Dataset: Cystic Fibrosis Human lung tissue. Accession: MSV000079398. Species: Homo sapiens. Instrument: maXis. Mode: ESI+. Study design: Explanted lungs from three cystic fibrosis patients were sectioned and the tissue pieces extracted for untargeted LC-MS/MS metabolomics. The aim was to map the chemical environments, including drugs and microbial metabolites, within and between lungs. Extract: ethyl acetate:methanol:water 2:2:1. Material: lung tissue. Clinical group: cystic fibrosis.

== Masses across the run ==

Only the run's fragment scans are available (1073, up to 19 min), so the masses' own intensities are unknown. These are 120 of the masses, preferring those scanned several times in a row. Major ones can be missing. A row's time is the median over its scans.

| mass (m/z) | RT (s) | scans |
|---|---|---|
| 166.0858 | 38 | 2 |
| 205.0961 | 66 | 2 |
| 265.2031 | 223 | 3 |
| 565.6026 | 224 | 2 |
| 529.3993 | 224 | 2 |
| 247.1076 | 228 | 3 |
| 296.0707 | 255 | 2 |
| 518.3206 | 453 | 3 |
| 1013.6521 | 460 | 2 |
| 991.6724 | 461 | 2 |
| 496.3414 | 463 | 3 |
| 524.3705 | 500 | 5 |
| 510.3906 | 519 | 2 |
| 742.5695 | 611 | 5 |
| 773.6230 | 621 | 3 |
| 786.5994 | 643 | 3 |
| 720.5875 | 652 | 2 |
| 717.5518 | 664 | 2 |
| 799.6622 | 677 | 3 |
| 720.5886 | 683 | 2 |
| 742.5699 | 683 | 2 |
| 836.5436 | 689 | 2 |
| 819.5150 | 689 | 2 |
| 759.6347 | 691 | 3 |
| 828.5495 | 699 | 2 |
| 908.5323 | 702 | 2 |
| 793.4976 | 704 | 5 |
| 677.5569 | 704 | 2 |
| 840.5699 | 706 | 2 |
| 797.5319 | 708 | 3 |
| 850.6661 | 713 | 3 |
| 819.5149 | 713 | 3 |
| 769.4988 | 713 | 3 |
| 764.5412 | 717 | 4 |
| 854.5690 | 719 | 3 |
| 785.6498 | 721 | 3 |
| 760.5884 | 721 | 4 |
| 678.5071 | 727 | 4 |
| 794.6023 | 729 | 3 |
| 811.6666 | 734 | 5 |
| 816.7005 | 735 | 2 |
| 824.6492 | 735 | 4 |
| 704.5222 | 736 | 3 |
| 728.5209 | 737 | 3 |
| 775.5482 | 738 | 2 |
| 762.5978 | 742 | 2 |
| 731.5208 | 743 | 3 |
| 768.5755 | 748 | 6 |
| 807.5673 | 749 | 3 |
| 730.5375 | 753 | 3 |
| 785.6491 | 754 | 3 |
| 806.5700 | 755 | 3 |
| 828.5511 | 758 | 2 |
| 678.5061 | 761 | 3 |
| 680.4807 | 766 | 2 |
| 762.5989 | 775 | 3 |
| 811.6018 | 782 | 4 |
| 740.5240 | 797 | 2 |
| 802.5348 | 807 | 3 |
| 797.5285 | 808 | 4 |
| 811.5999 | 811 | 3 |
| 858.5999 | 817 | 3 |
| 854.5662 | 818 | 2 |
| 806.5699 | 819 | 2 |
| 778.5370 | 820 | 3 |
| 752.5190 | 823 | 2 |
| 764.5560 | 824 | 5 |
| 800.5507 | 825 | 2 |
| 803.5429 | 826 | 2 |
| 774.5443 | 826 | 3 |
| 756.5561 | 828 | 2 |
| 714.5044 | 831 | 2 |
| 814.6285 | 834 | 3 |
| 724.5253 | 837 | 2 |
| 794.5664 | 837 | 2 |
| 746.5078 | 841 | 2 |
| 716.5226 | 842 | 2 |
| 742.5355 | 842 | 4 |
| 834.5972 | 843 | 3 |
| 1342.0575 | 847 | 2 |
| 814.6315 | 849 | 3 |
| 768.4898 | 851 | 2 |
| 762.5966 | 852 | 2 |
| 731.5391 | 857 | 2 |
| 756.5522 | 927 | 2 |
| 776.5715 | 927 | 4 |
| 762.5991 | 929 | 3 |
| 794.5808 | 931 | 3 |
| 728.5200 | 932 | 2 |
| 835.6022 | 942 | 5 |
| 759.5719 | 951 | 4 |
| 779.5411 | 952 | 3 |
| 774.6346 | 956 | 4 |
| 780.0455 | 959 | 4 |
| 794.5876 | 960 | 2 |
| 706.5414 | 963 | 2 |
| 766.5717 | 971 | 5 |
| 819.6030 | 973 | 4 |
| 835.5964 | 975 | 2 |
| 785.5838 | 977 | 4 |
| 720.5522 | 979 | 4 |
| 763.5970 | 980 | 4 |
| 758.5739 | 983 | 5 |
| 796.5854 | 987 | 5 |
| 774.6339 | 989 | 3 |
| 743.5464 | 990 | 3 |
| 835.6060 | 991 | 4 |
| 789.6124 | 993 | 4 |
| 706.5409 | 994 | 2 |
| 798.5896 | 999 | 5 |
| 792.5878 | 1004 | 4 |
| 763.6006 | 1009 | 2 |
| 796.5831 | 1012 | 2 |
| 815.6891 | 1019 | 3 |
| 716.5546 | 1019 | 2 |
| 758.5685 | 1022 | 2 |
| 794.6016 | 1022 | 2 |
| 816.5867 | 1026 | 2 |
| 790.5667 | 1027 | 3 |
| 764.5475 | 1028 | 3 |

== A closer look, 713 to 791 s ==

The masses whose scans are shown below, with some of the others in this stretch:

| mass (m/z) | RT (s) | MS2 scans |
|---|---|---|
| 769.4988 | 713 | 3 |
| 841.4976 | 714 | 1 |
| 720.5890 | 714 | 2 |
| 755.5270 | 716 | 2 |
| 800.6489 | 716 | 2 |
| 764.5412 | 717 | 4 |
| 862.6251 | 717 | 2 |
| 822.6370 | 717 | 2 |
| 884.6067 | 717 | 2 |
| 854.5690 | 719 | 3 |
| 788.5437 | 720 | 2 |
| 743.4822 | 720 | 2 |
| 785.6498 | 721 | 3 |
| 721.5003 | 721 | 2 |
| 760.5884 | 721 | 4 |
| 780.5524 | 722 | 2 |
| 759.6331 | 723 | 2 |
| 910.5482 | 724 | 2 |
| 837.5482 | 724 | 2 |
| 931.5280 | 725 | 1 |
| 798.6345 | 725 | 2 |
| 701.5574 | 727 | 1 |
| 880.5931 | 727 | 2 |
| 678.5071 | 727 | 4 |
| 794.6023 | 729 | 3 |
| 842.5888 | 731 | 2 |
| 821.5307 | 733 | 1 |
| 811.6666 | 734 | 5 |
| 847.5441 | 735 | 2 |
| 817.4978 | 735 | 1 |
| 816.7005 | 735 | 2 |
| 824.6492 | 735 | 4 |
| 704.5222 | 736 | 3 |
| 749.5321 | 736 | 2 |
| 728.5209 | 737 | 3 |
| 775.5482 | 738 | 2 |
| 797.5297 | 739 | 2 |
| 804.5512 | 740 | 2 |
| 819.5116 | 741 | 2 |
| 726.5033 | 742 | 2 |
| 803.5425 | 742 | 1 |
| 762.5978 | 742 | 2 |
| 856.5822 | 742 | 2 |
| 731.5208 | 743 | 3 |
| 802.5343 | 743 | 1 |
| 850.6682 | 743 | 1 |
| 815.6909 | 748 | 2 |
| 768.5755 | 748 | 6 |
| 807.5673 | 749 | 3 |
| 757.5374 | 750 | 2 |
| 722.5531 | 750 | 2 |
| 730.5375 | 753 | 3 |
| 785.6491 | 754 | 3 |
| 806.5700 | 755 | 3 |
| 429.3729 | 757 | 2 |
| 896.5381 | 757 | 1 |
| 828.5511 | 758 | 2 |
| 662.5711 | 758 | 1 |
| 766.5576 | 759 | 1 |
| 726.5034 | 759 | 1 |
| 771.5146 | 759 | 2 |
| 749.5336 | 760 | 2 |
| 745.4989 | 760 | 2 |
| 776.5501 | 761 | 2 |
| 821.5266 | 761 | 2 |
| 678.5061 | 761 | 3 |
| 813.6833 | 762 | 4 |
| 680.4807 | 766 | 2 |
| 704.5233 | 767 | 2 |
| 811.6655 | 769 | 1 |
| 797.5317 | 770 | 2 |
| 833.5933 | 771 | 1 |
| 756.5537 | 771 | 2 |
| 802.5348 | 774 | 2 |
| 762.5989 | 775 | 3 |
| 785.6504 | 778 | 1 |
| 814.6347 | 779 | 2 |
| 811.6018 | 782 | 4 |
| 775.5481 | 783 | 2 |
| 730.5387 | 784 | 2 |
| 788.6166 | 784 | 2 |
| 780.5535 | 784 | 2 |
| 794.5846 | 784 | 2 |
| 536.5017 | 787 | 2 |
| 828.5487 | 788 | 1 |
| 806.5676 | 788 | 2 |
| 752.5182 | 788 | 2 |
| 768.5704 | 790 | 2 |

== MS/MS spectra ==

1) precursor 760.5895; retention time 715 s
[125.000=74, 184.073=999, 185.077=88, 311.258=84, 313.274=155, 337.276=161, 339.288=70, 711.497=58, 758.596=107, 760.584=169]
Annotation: Ion C42H83NO8P+, likely [M+H]+ of C42H82NO8P; structure open. Estimated probability 0.84.
Peak assignments:
  m/z 311.258 C19H35O3+
  m/z 313.274 C19H37O3+
  m/z 339.288 C21H39O3+
  m/z 760.584 C42H83NO8P+ precursor

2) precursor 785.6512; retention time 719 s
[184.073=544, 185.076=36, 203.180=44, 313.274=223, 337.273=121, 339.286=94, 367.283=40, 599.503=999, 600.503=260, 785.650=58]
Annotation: sphingomyelin; SM 40:2;O2; C45H89N2O6P; [M+H]+.
Peak assignments:
  m/z 203.180 C15H23+
  m/z 339.286 C21H39O3+
  m/z 785.650 C45H90N2O6P+ precursor

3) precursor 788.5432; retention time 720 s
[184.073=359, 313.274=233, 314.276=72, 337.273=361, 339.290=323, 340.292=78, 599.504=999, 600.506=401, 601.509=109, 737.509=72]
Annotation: Composition C42H79NO10P+; not identified further. Estimated probability 0.95.
Peak assignments:
  m/z 313.274 C19H37O3+
  m/z 337.273 C21H37O3+
  m/z 339.290 C21H39O3+
  m/z 599.504 C39H67O4+

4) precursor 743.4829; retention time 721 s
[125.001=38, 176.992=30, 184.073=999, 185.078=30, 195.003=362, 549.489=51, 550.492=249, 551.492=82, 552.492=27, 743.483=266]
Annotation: Ranked ion formulas (unconfirmed): C38H73NaO10P+, score 0.17.

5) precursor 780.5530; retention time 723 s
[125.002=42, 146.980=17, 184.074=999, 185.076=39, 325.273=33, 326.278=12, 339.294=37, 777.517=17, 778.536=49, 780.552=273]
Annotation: [M+H]+ of PC 36:5, C44H78NO8P (rule-based lipid annotation).

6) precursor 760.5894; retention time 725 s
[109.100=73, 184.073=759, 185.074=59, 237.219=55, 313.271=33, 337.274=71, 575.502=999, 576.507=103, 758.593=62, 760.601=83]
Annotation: Ion C42H83NO8P+, likely [M+H]+ of C42H82NO8P; structure open. A better scan would help confirm this. Estimated probability 0.82.
Peak assignments:
  m/z 109.100 C8H13+
  m/z 237.219 C16H29O+
  m/z 337.274 C21H37O3+
  m/z 575.502 C37H67O4+

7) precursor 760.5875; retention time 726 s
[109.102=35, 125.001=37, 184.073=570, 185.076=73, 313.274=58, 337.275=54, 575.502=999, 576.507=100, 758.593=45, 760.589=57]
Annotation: Fragments are those of a phosphatidylcholine. Mass fits PC 34:1, C42H82NO8P, as [M+H]+.
Peak assignments:
  m/z 313.274 C19H37O3+
  m/z 337.275 C21H37O3+
  m/z 575.502 C37H67O4+
  m/z 760.589 C42H83NO8P+ precursor

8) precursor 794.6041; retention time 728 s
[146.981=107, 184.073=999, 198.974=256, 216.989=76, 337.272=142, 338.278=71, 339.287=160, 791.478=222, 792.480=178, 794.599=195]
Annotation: Ion C46H85NO7P+, likely [M+H]+ of C46H84NO7P; structure open. Estimated probability 0.74. Class: Glycerophospholipids.
Peak assignments:
  m/z 216.989 C7H6O6P+
  m/z 337.272 C21H37O3+
  m/z 339.287 C21H39O3+
  m/z 794.599 C46H85NO7P+ precursor

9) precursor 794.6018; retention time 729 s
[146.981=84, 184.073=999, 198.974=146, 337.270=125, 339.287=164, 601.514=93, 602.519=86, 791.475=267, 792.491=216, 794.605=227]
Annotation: Probably PC O-38:5, C46H84NO7P, as [M+H]+. Estimated probability 0.75.
Peak assignments:
  m/z 339.287 C21H39O3+
  m/z 794.605 C46H85NO7P+ precursor

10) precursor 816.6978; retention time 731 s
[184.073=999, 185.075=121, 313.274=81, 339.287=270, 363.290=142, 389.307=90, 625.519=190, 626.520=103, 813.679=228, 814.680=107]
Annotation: Ion formula probably C47H96N2O6P+. The selected precursor is its M+1 isotope peak. Estimated probability 0.52.

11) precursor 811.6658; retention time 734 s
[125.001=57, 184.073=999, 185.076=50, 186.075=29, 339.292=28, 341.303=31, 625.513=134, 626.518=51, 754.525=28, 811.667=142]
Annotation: A weak lead: SM 42:3;O2, C47H91N2O6P, [M+H]+. Estimated probability 0.55.

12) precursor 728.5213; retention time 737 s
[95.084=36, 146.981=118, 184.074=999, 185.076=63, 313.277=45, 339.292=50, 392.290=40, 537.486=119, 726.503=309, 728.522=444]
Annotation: Ion C40H75NO8P+, likely [M+H]+ of C40H74NO8P; structure open. Estimated probability 0.87. Class: Glycerophospholipids.
Peak assignments:
  m/z 392.290 C20H43NO4P+
  m/z 537.486 C34H65O4+
  m/z 728.522 C40H75NO8P+ precursor

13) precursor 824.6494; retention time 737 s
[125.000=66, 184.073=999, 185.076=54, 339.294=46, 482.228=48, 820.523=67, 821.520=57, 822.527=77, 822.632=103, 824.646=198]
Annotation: Probably PC O-40:4, C48H90NO7P, as [M+H]+. Estimated probability 0.89.

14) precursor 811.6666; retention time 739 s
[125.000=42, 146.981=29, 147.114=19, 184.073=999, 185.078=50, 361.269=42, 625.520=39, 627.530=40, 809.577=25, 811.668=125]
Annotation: A weak lead: SM 42:3;O2, C47H91N2O6P, [M+H]+. Estimated probability 0.56.

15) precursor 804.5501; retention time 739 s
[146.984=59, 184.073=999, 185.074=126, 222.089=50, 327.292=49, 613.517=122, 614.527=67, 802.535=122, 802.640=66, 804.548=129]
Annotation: Probably PC 38:7, C46H78NO8P, as [M+H]+. A better scan would help confirm this. Estimated probability 0.81.
Peak assignments:
  m/z 613.517 C40H69O4+
  m/z 804.548 C46H79NO8P+ precursor

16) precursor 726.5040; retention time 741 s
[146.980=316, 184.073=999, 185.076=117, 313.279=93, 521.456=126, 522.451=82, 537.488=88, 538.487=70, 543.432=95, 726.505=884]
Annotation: Composition C38H74NNaO8P+; not identified further. Estimated probability 0.91. Class: Glycerophospholipids. A better scan would help confirm this.

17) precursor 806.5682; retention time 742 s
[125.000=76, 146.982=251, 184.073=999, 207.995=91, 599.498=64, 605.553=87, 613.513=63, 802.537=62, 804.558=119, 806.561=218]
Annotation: Ion C46H81NO8P+, likely [M+H]+ of C46H80NO8P; structure open. Estimated probability 0.89.
Peak assignments:
  m/z 605.553 C39H73O4+

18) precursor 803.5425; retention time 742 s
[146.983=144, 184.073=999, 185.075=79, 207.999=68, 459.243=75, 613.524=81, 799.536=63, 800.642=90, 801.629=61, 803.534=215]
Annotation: [M+H]+ of PC 38:8, C46H76NO8P. The selected precursor is its M+1 isotope peak. Estimated probability 0.92.

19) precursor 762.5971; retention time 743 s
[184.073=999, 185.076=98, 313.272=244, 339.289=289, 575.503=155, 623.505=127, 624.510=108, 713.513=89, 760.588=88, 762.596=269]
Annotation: Ion C42H85NO8P+, likely [M+H]+ of C42H84NO8P; structure open. Estimated probability 0.80.
Peak assignments:
  m/z 313.272 C19H37O3+
  m/z 339.289 C21H39O3+
  m/z 623.505 C34H72O7P+
  m/z 762.596 C42H85NO8P+ precursor

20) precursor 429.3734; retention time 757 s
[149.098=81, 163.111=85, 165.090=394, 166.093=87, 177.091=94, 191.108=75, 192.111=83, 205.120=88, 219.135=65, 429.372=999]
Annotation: Composition C29H49O2+; not identified further. A better scan would help confirm this. Estimated probability 0.94.
Peak assignments:
  m/z 163.111 C11H15O+
  m/z 165.090 C10H13O2+
  m/z 177.091 C11H13O2+
  m/z 191.108 C12H15O2+
  m/z 429.372 C29H49O2+ precursor

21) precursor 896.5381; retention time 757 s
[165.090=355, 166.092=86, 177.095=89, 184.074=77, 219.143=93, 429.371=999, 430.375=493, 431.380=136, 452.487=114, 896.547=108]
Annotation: Ion formula probably C49H80NNaO10P+. This ion alone may not settle the call. Estimated probability 0.66.
Peak assignments:
  m/z 452.487 C30H62NO+
  m/z 896.547 C49H80NNaO10P+ precursor

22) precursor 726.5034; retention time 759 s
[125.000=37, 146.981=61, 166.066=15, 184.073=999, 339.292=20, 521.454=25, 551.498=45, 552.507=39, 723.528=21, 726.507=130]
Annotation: Probably PC 32:4, C40H72NO8P, as [M+H]+. Estimated probability 0.74.

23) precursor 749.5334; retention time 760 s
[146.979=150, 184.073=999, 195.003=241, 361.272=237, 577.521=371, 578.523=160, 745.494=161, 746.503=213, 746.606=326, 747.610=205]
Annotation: No confident match or formula.

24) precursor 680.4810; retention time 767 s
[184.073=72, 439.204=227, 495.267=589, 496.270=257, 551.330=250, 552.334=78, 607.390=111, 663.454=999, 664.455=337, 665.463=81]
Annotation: Ion formula probably C42H67NO4P+. Estimated probability 0.86. Class: Organic phosphoric acids and derivatives.
Peak assignments:
  m/z 439.204 C26H32O4P+
  m/z 495.267 C30H40O4P+
  m/z 551.330 C34H48O4P+
  m/z 607.390 C38H56O4P+ (C4H11N lost)
  m/z 663.454 C42H64O4P+ (NH3 lost)

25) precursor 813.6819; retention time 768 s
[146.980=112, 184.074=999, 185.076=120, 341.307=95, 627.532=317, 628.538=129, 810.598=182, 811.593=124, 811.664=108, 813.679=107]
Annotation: Ion C47H94N2O6P+, likely [M+H]+ of C47H93N2O6P; structure open.

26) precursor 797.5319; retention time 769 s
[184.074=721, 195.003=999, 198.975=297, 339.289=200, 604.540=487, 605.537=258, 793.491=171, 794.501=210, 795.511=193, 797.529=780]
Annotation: Not annotated.

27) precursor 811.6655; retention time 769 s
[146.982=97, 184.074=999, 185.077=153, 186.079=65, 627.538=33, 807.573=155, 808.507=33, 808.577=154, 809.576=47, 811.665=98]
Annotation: Ion C47H92N2O6P+, likely [M+H]+ of C47H91N2O6P; structure open. Estimated probability 0.97.

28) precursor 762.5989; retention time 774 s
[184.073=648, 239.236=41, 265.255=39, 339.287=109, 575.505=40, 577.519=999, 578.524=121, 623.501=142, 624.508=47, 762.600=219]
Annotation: [M+H]+ of PC 34:0, C42H84NO8P (rule-based lipid annotation).
Peak assignments:
  m/z 239.236 C16H31O+
  m/z 339.287 C21H39O3+
  m/z 577.519 C37H69O4+
  m/z 623.501 C34H72O7P+
  m/z 762.600 C42H85NO8P+ precursor

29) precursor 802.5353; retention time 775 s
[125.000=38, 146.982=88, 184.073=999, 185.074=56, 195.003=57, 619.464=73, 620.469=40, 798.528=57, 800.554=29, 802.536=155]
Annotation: Composition C44H78NNaO8P+; not identified further. A better scan would help confirm this. Estimated probability 0.91.
Peak assignments:
  m/z 195.003 C3H9NaO6P+
  m/z 802.536 C44H78NNaO8P+ precursor

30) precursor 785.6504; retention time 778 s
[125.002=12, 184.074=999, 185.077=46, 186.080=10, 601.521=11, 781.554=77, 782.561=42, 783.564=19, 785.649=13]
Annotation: SM 40:2;O2, C45H89N2O6P, [M+H]+; sphingomyelin by its class-specific fragments.

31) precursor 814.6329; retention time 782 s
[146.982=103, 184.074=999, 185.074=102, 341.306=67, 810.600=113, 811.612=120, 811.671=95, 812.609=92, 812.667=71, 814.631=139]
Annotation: Ion C46H89NO8P+, likely [M+H]+ of C46H88NO8P; structure open. Estimated probability 1.00.
Peak assignments:
  m/z 341.306 C21H41O3+
  m/z 814.631 C46H89NO8P+ precursor

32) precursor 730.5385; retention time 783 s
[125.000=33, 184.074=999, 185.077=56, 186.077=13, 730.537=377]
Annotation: Ion C40H77NO8P+, likely [M+H]+ of C40H76NO8P; structure open. Estimated probability 0.94.

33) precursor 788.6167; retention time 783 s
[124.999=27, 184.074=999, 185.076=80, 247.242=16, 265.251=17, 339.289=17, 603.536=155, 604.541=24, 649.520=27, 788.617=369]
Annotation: [M+H]+ of PC 36:1, C44H86NO8P (rule-based lipid annotation).
Peak assignments:
  m/z 603.536 C39H71O4+
  m/z 788.617 C44H87NO8P+ precursor

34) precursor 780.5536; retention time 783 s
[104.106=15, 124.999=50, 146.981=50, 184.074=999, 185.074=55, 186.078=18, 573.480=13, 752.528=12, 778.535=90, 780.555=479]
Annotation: Ion C44H79NO8P+, likely [M+H]+ of C44H78NO8P; structure open. Estimated probability 0.98. Class: Glycerophospholipids.

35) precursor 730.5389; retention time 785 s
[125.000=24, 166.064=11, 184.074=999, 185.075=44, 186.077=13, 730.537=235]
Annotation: [M+H]+ of PC 32:2, C40H76NO8P (rule-based lipid annotation).

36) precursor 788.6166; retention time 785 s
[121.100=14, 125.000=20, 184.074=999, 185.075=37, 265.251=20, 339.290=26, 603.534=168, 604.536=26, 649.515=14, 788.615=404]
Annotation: PC 36:1, C44H86NO8P, [M+H]+; phosphatidylcholine by its class-specific fragments.
Peak assignments:
  m/z 603.534 C39H71O4+
  m/z 788.615 C44H87NO8P+ precursor

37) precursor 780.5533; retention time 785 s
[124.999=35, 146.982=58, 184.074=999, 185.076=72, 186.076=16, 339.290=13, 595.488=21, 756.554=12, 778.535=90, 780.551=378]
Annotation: Ion C44H79NO8P+, likely [M+H]+ of C44H78NO8P; structure open. Estimated probability 0.98.

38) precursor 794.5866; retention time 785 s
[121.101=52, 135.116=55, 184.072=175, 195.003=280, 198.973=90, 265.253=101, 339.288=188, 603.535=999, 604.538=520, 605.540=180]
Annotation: Formula only (level 4): ion C42H85NO10P+; adduct uncertain.
Peak assignments:
  m/z 121.101 C9H13+
  m/z 135.116 C10H15+
  m/z 265.253 C18H33O+
  m/z 339.288 C21H39O3+
  m/z 603.535 C39H71O4+
  m/z 604.538 C35H75NO4P+

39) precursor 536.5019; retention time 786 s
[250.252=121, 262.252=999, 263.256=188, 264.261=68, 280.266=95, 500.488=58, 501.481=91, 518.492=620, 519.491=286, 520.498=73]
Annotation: Ion C34H66NO3+, likely [M+H]+ of C34H65NO3; structure open. Estimated probability 1.00. Class: Sphingolipids.
Peak assignments:
  m/z 250.252 C17H32N+
  m/z 262.252 C18H32N+
  m/z 280.266 C18H34NO+
  m/z 518.492 C34H64NO2+ (H2O lost)

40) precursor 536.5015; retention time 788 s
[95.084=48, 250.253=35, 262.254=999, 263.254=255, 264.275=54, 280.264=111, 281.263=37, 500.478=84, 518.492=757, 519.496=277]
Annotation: Ion C34H66NO3+, likely [M+H]+ of C34H65NO3; structure open. Estimated probability 0.99. Class: Sphingolipids.
Peak assignments:
  m/z 95.084 C7H11+
  m/z 262.254 C18H32N+
  m/z 280.264 C18H34NO+
  m/z 500.478 C34H62NO+ (2 H2O lost)
  m/z 518.492 C34H64NO2+ (H2O lost)

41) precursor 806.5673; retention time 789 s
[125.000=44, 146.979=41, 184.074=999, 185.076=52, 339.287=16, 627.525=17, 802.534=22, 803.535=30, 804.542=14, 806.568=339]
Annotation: Ion C46H81NO8P+, likely [M+H]+ of C46H80NO8P; structure open. Estimated probability 0.93.

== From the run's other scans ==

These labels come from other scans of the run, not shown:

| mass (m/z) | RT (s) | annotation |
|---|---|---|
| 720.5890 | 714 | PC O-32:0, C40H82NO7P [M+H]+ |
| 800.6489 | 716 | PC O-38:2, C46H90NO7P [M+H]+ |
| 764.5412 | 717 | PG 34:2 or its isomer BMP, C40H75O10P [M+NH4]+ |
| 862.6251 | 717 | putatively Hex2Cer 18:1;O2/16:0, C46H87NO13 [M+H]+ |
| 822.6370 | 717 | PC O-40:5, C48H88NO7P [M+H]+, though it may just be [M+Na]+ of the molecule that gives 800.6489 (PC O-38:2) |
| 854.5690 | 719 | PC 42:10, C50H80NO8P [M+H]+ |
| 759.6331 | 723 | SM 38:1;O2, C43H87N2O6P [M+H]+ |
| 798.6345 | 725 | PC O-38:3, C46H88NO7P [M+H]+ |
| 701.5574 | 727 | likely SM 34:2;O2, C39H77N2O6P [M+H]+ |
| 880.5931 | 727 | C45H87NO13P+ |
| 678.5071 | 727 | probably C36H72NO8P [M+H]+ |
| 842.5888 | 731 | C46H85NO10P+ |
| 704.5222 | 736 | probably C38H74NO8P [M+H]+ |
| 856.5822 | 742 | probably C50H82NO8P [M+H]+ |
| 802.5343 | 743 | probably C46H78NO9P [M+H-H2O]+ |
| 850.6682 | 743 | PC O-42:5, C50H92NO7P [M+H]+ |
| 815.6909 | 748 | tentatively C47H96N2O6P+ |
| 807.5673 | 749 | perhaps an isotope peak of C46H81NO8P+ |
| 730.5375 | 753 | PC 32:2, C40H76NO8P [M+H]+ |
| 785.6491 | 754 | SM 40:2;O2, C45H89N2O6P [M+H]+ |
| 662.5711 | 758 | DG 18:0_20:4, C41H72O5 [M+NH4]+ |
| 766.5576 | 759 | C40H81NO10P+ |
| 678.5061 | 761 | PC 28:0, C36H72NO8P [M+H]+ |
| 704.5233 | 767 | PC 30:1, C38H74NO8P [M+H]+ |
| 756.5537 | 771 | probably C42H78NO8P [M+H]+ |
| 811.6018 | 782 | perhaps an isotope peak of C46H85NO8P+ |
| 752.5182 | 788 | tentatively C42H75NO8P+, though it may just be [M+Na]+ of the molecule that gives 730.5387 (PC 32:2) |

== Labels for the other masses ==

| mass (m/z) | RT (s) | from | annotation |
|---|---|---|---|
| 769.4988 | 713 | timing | probably [M+Na]+ of the molecule that gives 764.5412 (PG 34:2 or its isomer BMP) |
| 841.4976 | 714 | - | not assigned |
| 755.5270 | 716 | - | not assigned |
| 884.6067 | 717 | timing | probably [M+Na]+ of the molecule that gives 862.6251 (putatively Hex2Cer 18:1;O2/16:0) |
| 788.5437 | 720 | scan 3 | C42H79NO10P+ |
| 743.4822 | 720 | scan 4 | not assigned |
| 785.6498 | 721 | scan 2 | SM 40:2;O2, C45H89N2O6P [M+H]+ |
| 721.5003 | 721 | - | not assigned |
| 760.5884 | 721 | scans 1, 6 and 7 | PC 34:1, C42H82NO8P [M+H]+ |
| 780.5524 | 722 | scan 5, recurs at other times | PC 36:5, C44H78NO8P [M+H]+ (perhaps background, or a peak's tail) |
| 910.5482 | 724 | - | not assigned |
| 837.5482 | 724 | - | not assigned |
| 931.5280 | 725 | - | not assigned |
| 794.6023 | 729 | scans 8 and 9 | likely PC O-38:5, C46H84NO7P [M+H]+ |
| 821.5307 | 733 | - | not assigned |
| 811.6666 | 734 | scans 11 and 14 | tentatively SM 42:3;O2, C47H91N2O6P [M+H]+ |
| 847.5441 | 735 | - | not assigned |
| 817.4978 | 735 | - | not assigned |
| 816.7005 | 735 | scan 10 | perhaps an isotope peak of C47H96N2O6P+ |
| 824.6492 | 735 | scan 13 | likely PC O-40:4, C48H90NO7P [M+H]+ |
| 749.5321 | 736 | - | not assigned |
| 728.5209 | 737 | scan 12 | probably C40H74NO8P [M+H]+ |
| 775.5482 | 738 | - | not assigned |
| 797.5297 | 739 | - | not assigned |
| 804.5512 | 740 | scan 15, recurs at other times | likely PC 38:7, C46H78NO8P [M+H]+ (perhaps background, or a peak's tail) |
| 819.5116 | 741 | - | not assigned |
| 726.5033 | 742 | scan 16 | probably C38H74NNaO8P+ |
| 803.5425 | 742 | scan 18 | perhaps an isotope peak of C46H77NO8P+ |
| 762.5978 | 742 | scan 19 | probably C42H84NO8P [M+H]+ |
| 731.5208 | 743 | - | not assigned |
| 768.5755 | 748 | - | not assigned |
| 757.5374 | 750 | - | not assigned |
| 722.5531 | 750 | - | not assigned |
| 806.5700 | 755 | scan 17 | probably C46H80NO8P [M+H]+ |
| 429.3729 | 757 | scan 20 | probably C29H49O2+ |
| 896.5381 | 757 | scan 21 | tentatively C49H80NNaO10P+ |
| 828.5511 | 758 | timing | probably [M+Na]+ of the molecule that gives 806.5700 (C46H80NO8P) |
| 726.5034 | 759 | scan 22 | likely PC 32:4, C40H72NO8P [M+H]+ |
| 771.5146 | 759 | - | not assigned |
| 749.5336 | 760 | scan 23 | not assigned |
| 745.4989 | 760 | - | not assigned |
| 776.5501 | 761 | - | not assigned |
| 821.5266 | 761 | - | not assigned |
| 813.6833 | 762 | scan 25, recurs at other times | probably C47H93N2O6P [M+H]+ (perhaps background, or a peak's tail) |
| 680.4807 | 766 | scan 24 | tentatively C42H67NO4P+ |
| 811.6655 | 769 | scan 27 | probably C47H91N2O6P [M+H]+ |
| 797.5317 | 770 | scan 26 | not assigned |
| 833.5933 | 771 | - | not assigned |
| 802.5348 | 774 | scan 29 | probably C44H78NNaO8P+ |
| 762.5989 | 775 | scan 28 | PC 34:0, C42H84NO8P [M+H]+ |
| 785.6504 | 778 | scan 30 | SM 40:2;O2, C45H89N2O6P [M+H]+ |
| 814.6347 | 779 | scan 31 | probably C46H88NO8P [M+H]+ |
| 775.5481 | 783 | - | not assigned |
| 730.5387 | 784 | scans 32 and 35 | PC 32:2, C40H76NO8P [M+H]+ |
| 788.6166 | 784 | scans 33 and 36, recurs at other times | PC 36:1, C44H86NO8P [M+H]+ (perhaps background, or a peak's tail) |
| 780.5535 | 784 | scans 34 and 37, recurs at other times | probably C44H78NO8P [M+H]+ (perhaps background, or a peak's tail) |
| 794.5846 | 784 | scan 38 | C42H85NO10P+ |
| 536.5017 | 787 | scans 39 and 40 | probably C34H65NO3 [M+H]+ |
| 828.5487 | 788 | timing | probably [M+Na]+ of the molecule that gives 806.5676 (C46H80NO8P) |
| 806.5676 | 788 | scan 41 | probably C46H80NO8P [M+H]+ |
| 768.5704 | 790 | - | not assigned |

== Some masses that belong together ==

- At 717 s, 2 masses probably come from one molecule, PG 34:2 or its isomer BMP (C40H75O10P): 764.5412 [M+NH4]+ and 769.4988 [M+Na]+.
- At 717 s, 2 masses probably come from one molecule, putatively Hex2Cer 18:1;O2/16:0 (C46H87NO13): 862.6251 [M+H]+ and 884.6067 [M+Na]+.
- At 755 s, 2 masses probably come from one molecule, C46H80NO8P: 806.5700 [M+H]+ and 828.5511 [M+Na]+.
- At 788 s, 2 masses probably come from one molecule, C46H80NO8P: 806.5676 [M+H]+ and 828.5487 [M+Na]+.